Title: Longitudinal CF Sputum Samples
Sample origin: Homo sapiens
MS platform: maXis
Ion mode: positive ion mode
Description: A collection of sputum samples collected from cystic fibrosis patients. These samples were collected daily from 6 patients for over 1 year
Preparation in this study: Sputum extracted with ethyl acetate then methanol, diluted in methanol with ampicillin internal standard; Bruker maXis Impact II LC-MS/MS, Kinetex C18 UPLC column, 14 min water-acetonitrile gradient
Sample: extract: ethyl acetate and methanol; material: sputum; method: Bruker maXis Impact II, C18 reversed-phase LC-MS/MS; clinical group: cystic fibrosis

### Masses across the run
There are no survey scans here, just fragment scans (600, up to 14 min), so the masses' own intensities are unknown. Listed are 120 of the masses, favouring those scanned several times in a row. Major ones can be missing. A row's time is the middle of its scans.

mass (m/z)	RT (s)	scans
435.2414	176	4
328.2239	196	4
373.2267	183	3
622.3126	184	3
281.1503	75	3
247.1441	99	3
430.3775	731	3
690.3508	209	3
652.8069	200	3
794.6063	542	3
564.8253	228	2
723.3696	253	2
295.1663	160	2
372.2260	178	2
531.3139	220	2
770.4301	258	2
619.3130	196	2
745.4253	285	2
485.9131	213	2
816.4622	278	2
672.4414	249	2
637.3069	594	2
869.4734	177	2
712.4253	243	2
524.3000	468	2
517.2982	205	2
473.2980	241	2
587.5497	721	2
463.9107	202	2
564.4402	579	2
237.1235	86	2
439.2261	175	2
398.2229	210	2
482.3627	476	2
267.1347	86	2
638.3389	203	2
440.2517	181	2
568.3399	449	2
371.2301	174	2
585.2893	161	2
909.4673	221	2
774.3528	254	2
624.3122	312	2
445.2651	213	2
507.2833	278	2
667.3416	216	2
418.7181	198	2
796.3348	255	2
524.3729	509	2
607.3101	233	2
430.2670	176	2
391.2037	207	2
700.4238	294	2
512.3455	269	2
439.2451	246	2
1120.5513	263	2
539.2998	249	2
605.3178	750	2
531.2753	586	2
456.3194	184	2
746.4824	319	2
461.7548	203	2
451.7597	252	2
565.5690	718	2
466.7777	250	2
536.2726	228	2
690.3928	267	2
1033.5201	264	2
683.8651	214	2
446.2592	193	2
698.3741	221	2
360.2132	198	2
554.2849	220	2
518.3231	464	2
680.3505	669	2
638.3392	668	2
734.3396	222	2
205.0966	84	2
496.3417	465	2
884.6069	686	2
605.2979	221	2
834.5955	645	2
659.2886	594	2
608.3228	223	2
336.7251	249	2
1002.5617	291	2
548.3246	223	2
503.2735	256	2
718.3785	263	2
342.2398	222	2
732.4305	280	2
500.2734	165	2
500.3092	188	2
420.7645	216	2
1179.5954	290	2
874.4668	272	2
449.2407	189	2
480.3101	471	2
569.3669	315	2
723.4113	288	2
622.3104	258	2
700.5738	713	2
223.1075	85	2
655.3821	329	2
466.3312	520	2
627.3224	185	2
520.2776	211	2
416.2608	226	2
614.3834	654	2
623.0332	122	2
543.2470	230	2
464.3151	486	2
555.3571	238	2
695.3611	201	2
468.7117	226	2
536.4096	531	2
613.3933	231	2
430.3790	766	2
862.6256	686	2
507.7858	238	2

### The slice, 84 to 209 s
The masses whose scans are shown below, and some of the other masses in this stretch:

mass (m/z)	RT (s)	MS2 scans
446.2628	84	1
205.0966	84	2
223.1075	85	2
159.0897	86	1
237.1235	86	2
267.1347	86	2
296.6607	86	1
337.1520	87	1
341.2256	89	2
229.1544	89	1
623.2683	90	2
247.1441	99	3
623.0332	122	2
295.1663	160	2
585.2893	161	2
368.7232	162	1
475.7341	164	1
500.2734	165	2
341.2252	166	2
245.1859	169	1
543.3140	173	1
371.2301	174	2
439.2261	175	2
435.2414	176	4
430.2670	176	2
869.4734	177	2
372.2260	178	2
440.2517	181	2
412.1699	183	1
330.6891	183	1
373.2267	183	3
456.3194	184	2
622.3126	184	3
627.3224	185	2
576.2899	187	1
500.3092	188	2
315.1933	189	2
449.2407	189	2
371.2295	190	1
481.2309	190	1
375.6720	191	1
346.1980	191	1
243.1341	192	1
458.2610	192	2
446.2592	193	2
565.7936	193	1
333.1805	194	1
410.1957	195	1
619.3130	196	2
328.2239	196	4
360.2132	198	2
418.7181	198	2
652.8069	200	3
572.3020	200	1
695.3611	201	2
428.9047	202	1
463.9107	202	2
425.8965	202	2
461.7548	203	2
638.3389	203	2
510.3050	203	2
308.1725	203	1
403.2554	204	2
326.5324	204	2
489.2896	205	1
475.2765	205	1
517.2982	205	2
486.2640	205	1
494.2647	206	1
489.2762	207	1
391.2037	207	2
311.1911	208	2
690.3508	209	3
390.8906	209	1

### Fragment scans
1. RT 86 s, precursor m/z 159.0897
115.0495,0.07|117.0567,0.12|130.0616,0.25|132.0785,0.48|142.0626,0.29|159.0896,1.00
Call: Neutral losses: NH3 to 142.0626, HCN to 132.0785. Ranked ion formulas (unconfirmed): C8H12N2Na+, score 0.31. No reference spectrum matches.

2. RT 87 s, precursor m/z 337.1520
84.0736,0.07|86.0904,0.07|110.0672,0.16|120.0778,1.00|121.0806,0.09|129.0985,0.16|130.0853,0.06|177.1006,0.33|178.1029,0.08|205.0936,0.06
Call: C15H21N4O5+; most likely C15H20N4O5 as [M+H]+. No structure assigned. A better scan would help confirm this. Confidence 0.82.
Peak formulas, by exact mass: 177.1006 C10H13N2O+ | 130.0853 C6H12NO2+

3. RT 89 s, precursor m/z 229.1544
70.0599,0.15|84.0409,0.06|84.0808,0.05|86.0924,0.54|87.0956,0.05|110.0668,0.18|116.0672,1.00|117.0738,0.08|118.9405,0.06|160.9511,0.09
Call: Tentative composition C11H21N2O3+. This spectrum alone may not be enough to confirm it. Much of the strong signal is not assigned to this ion.

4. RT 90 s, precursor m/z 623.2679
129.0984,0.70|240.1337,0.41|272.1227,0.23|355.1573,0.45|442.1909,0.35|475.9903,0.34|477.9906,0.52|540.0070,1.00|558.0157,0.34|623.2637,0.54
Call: Tentative composition C27H39N6O11+.

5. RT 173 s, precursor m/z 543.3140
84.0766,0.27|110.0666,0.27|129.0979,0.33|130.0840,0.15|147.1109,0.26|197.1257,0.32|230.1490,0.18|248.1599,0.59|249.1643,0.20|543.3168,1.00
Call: No formula scored well. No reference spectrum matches.

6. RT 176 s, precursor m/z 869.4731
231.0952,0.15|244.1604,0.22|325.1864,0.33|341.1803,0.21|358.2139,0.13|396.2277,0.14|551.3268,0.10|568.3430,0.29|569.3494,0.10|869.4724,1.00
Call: Tentative composition C38H65N10O13+. Confidence 0.56.
Ranked candidates for C38H64N10O13 [M+H]+: CC(C)CC(NC(=O)C1CCCN1C(=O)C(C)NC(=O)C(CCC(=O)O)NC(=O)C(N)C(C)O)C(=O)NC(CC(N)=O)C(=O)N1CCCC1C(=O)NC(CCCCN)C(=O)O: 25% | not listed: 75%

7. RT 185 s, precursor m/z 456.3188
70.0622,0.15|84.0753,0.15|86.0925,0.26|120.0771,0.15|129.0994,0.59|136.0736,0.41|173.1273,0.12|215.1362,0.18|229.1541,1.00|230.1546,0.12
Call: Tentative composition C22H42N5O5+. Confidence 0.68.
Peak formulas, by exact mass: 229.1541 C11H21N2O3+ | 173.1273 C8H17N2O2+
Ranked candidates for C22H41N5O5 [M+H]+: CC(C)CC(NC(=O)C1CCCN1C(=O)C(NC(=O)C(N)CCCCN)C(C)C)C(=O)O (in silico): 5% | CCC(C)C(NC(=O)C1CCCN1C(=O)C(NC(=O)C(N)CCCCN)C(C)C)C(=O)O (in silico): 5% | not listed: 90%

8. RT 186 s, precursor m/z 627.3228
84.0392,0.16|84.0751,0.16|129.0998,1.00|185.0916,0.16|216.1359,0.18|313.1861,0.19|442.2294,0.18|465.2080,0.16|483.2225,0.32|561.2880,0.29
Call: No formula scored well. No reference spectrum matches.

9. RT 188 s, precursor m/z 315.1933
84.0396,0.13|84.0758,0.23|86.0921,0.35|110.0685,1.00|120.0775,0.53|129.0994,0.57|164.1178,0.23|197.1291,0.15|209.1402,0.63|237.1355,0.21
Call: Tentative composition C15H27N2O5+. A better scan would help confirm this.

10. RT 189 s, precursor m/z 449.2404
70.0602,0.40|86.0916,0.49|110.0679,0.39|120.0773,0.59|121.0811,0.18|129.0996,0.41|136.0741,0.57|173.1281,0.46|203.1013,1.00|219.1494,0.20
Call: Tentative composition C22H33N4O6+. Confidence 0.65.
Peak formulas, by exact mass: 219.1494 C13H19N2O+ | 203.1013 C8H15N2O4+ | 173.1281 C8H17N2O2+

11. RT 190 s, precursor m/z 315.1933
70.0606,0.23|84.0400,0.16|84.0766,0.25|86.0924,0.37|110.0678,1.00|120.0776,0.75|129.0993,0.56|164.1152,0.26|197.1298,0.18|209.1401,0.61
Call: Tentative composition C15H27N2O5+. A better scan would help confirm this.

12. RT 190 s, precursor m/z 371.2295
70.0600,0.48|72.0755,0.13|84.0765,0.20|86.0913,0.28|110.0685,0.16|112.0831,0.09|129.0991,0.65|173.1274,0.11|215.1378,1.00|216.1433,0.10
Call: Ion formula C17H31N4O5+; adduct and structure open. A better scan would help confirm this.

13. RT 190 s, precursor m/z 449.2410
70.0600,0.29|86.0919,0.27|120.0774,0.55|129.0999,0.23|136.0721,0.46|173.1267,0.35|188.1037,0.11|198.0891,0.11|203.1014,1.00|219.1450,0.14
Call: Tentative composition C22H33N4O6+. Confidence 0.65.
Peak formulas, by exact mass: 219.1450 C8H19N4O3+ | 203.1014 C8H15N2O4+

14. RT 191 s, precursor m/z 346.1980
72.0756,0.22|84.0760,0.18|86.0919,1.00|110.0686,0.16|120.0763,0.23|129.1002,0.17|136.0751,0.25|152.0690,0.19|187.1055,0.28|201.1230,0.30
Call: Ion formula C15H28N3O6+; adduct and structure open. A better scan would help confirm this.

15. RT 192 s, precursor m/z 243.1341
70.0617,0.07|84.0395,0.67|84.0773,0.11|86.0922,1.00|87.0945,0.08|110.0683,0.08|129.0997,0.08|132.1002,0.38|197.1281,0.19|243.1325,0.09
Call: Tentative composition C11H19N2O4+. A better scan would help confirm this. Much of the strong signal is not assigned to this ion.

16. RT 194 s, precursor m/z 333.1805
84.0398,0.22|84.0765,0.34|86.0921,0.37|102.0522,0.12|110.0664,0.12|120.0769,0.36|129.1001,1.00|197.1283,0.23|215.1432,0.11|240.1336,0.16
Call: Ion formula C16H26N2NaO4+; adduct and structure open. Another ion of the same compound would help confirm this.

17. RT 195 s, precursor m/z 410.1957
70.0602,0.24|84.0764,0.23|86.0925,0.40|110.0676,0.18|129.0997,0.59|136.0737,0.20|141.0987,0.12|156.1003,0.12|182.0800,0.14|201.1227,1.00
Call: Ion formula C19H28N3O7+; adduct and structure open. A better scan would help confirm this.

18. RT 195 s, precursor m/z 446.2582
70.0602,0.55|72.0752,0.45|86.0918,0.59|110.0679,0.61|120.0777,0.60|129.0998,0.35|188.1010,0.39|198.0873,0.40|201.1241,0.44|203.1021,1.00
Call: No formula scored well. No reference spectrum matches.

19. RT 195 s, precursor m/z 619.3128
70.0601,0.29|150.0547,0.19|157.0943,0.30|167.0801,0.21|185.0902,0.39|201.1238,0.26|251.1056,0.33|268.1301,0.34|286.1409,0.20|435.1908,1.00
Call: No formula scored well. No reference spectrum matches.

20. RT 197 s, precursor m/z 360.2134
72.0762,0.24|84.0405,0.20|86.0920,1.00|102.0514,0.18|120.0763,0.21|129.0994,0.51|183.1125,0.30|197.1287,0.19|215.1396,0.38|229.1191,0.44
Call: C16H30N3O6+; most likely C16H29N3O6 as [M+H]+. No structure assigned.

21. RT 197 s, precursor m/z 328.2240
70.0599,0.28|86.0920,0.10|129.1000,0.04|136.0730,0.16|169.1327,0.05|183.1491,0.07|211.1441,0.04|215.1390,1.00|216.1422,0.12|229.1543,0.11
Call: Tentatively Ile-Pro-Val, CCC(C)C(N)C(=O)N1CCCC1C(=O)NC(C(=O)O)C(C)C or a related isomer (C16H29N3O4, [M+H]+). Confidence 0.52.
Peak formulas, by exact mass: 229.1543 C11H21N2O3+ | 211.1441 C11H19N2O2+ | 183.1491 C10H19N2O+ | 169.1327 C9H17N2O+
Ranked candidates for C16H29N3O4 [M+H]+: Ile-Pro-Val, CCC(C)C(N)C(=O)N1CCCC1C(=O)NC(C(=O)O)C(C)C: 27% | Leu-Pro-Val, CC(C)CC(N)C(=O)N1CCCC1C(=O)NC(C(=O)O)C(C)C: 13% | not listed: 60%

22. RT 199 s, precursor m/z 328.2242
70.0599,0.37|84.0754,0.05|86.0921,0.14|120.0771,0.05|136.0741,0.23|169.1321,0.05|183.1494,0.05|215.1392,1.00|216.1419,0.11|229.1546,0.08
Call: Tentatively Ile-Pro-Val, CCC(C)C(N)C(=O)N1CCCC1C(=O)NC(C(=O)O)C(C)C or a related isomer (C16H29N3O4, [M+H]+). Confidence 0.52.
Peak formulas, by exact mass: 229.1546 C11H21N2O3+ | 183.1494 C10H19N2O+ | 169.1321 C9H17N2O+
Ranked candidates for C16H29N3O4 [M+H]+: Ile-Pro-Val, CCC(C)C(N)C(=O)N1CCCC1C(=O)NC(C(=O)O)C(C)C: 27% | Leu-Pro-Val, CC(C)CC(N)C(=O)N1CCCC1C(=O)NC(C(=O)O)C(C)C: 13% | not listed: 60%

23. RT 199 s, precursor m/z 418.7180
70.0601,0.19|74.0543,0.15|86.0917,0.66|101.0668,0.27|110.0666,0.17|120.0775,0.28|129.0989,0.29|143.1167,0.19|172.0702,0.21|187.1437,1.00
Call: Small ions: 172.0702 C6H10N3O3+. No formula scored well. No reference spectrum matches.

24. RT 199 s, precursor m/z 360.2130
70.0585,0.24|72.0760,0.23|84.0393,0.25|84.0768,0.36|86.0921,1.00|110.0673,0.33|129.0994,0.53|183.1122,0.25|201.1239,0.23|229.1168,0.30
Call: Tentative composition C16H30N3O6+.

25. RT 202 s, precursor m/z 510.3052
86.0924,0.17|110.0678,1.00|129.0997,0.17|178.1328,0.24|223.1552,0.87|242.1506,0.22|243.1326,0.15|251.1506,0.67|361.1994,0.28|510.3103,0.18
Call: C23H40N7O6+; most likely C23H39N7O6 as [M+H]+. No structure assigned. Confidence 0.73.
Peak formulas, by exact mass: 243.1326 C11H19N2O4+ | 223.1552 C11H19N4O+ | 178.1328 C10H16N3+

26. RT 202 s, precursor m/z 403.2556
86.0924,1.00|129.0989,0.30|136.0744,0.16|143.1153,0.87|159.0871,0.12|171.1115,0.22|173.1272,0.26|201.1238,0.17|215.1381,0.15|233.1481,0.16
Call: No formula scored well. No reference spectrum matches.

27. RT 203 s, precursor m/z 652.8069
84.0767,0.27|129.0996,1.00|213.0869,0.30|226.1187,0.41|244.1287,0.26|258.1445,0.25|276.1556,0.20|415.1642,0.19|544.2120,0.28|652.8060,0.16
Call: No formula scored well. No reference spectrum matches.

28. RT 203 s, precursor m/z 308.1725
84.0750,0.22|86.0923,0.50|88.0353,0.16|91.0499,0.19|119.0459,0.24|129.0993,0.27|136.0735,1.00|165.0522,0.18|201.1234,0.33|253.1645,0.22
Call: Tentative composition C14H22N5O3+. This spectrum alone may not be enough to confirm it. Confidence 0.70.
Peak formulas, by exact mass: 253.1645 C12H21N4O2+ | 201.1234 C9H17N2O3+ | 165.0522 C7H7N3O2+• | 91.0499 C2H7N2O2+

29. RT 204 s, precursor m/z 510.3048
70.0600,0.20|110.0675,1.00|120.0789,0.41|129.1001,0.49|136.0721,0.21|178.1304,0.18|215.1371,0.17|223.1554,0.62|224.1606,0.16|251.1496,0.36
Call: C23H40N7O6+; most likely C23H39N7O6 as [M+H]+. No structure assigned. A better scan would help confirm this. Confidence 0.70.
Peak formulas, by exact mass: 223.1554 C11H19N4O+

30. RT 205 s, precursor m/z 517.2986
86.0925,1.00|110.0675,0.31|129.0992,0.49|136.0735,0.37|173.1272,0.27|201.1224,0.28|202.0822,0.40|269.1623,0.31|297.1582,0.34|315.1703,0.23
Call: C22H41N6O8+; most likely C22H40N6O8 as [M+H]+. No structure assigned. A better scan would help confirm this. Confidence 0.84.
Peak formulas, by exact mass: 202.0822 C7H12N3O4+ | 201.1224 C9H17N2O3+ | 173.1272 C8H17N2O2+

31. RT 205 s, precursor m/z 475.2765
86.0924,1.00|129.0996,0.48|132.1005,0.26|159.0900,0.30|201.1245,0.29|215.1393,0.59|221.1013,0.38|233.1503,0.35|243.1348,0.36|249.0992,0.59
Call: Tentative composition C21H39N4O8+. A better scan would help confirm this. Confidence 0.61.
Peak formulas, by exact mass: 249.0992 C13H15NO4+• | 243.1348 C14H17N3O+• | 233.1503 C10H21N2O4+ | 201.1245 C12H15N3+•

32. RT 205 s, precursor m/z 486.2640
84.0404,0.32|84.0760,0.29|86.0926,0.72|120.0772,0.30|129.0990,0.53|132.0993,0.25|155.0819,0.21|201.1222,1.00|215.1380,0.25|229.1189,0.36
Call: No formula scored well. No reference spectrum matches.

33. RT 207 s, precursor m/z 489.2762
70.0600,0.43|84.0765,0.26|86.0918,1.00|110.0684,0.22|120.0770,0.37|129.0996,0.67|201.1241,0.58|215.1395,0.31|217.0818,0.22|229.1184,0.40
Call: No formula scored well. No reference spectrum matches.

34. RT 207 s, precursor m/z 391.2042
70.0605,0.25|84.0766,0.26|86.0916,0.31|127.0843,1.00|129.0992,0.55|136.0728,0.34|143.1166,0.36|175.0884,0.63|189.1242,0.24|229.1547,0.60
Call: No formula scored well. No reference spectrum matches.

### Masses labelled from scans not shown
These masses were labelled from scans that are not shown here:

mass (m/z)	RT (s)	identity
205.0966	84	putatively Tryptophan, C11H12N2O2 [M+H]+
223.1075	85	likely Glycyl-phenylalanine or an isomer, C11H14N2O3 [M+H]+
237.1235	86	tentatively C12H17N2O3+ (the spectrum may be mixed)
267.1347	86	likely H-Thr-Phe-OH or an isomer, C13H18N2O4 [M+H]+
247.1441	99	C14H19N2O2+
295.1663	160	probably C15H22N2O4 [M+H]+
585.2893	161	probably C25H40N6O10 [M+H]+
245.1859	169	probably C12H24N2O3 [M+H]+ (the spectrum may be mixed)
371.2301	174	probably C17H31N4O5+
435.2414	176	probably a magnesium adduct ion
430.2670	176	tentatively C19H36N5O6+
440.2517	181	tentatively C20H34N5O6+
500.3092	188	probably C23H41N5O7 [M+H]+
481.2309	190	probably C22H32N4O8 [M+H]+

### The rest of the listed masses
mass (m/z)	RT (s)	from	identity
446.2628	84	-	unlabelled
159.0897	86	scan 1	unlabelled
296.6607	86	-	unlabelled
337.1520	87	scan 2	probably C15H20N4O5 [M+H]+
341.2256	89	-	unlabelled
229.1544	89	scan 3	tentatively C11H21N2O3+ (the spectrum may be mixed)
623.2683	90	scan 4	tentatively C27H39N6O11+
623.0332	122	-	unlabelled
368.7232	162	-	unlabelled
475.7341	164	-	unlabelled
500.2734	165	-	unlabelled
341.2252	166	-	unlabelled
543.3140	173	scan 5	unlabelled
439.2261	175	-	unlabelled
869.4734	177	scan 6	tentatively C38H65N10O13+
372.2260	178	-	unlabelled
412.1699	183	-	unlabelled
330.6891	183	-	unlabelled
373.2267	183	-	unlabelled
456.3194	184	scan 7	tentatively C22H42N5O5+
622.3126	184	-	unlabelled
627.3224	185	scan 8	unlabelled
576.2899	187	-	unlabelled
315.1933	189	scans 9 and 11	tentatively C15H27N2O5+
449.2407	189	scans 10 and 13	tentatively C22H33N4O6+
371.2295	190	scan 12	probably C17H31N4O5+
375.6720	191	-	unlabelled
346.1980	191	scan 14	probably C15H28N3O6+
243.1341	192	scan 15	tentatively C11H19N2O4+ (the spectrum may be mixed)
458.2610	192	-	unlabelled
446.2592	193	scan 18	unlabelled
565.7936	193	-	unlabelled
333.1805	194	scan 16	probably C16H26N2NaO4+
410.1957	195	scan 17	probably C19H28N3O7+
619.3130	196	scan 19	unlabelled
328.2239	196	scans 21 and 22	tentatively Ile-Pro-Val or an isomer, C16H29N3O4 [M+H]+
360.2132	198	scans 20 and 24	probably C16H29N3O6 [M+H]+
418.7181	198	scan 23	unlabelled
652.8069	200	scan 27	unlabelled
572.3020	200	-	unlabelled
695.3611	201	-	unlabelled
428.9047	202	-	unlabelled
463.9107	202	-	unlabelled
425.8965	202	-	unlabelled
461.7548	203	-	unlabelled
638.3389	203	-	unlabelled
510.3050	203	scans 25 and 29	probably C23H39N7O6 [M+H]+
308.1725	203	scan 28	tentatively C14H22N5O3+
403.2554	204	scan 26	unlabelled
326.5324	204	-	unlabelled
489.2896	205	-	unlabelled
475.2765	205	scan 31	tentatively C21H39N4O8+
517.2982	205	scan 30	probably C22H40N6O8 [M+H]+
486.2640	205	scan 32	unlabelled
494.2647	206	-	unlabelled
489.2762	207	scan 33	unlabelled
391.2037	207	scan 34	unlabelled
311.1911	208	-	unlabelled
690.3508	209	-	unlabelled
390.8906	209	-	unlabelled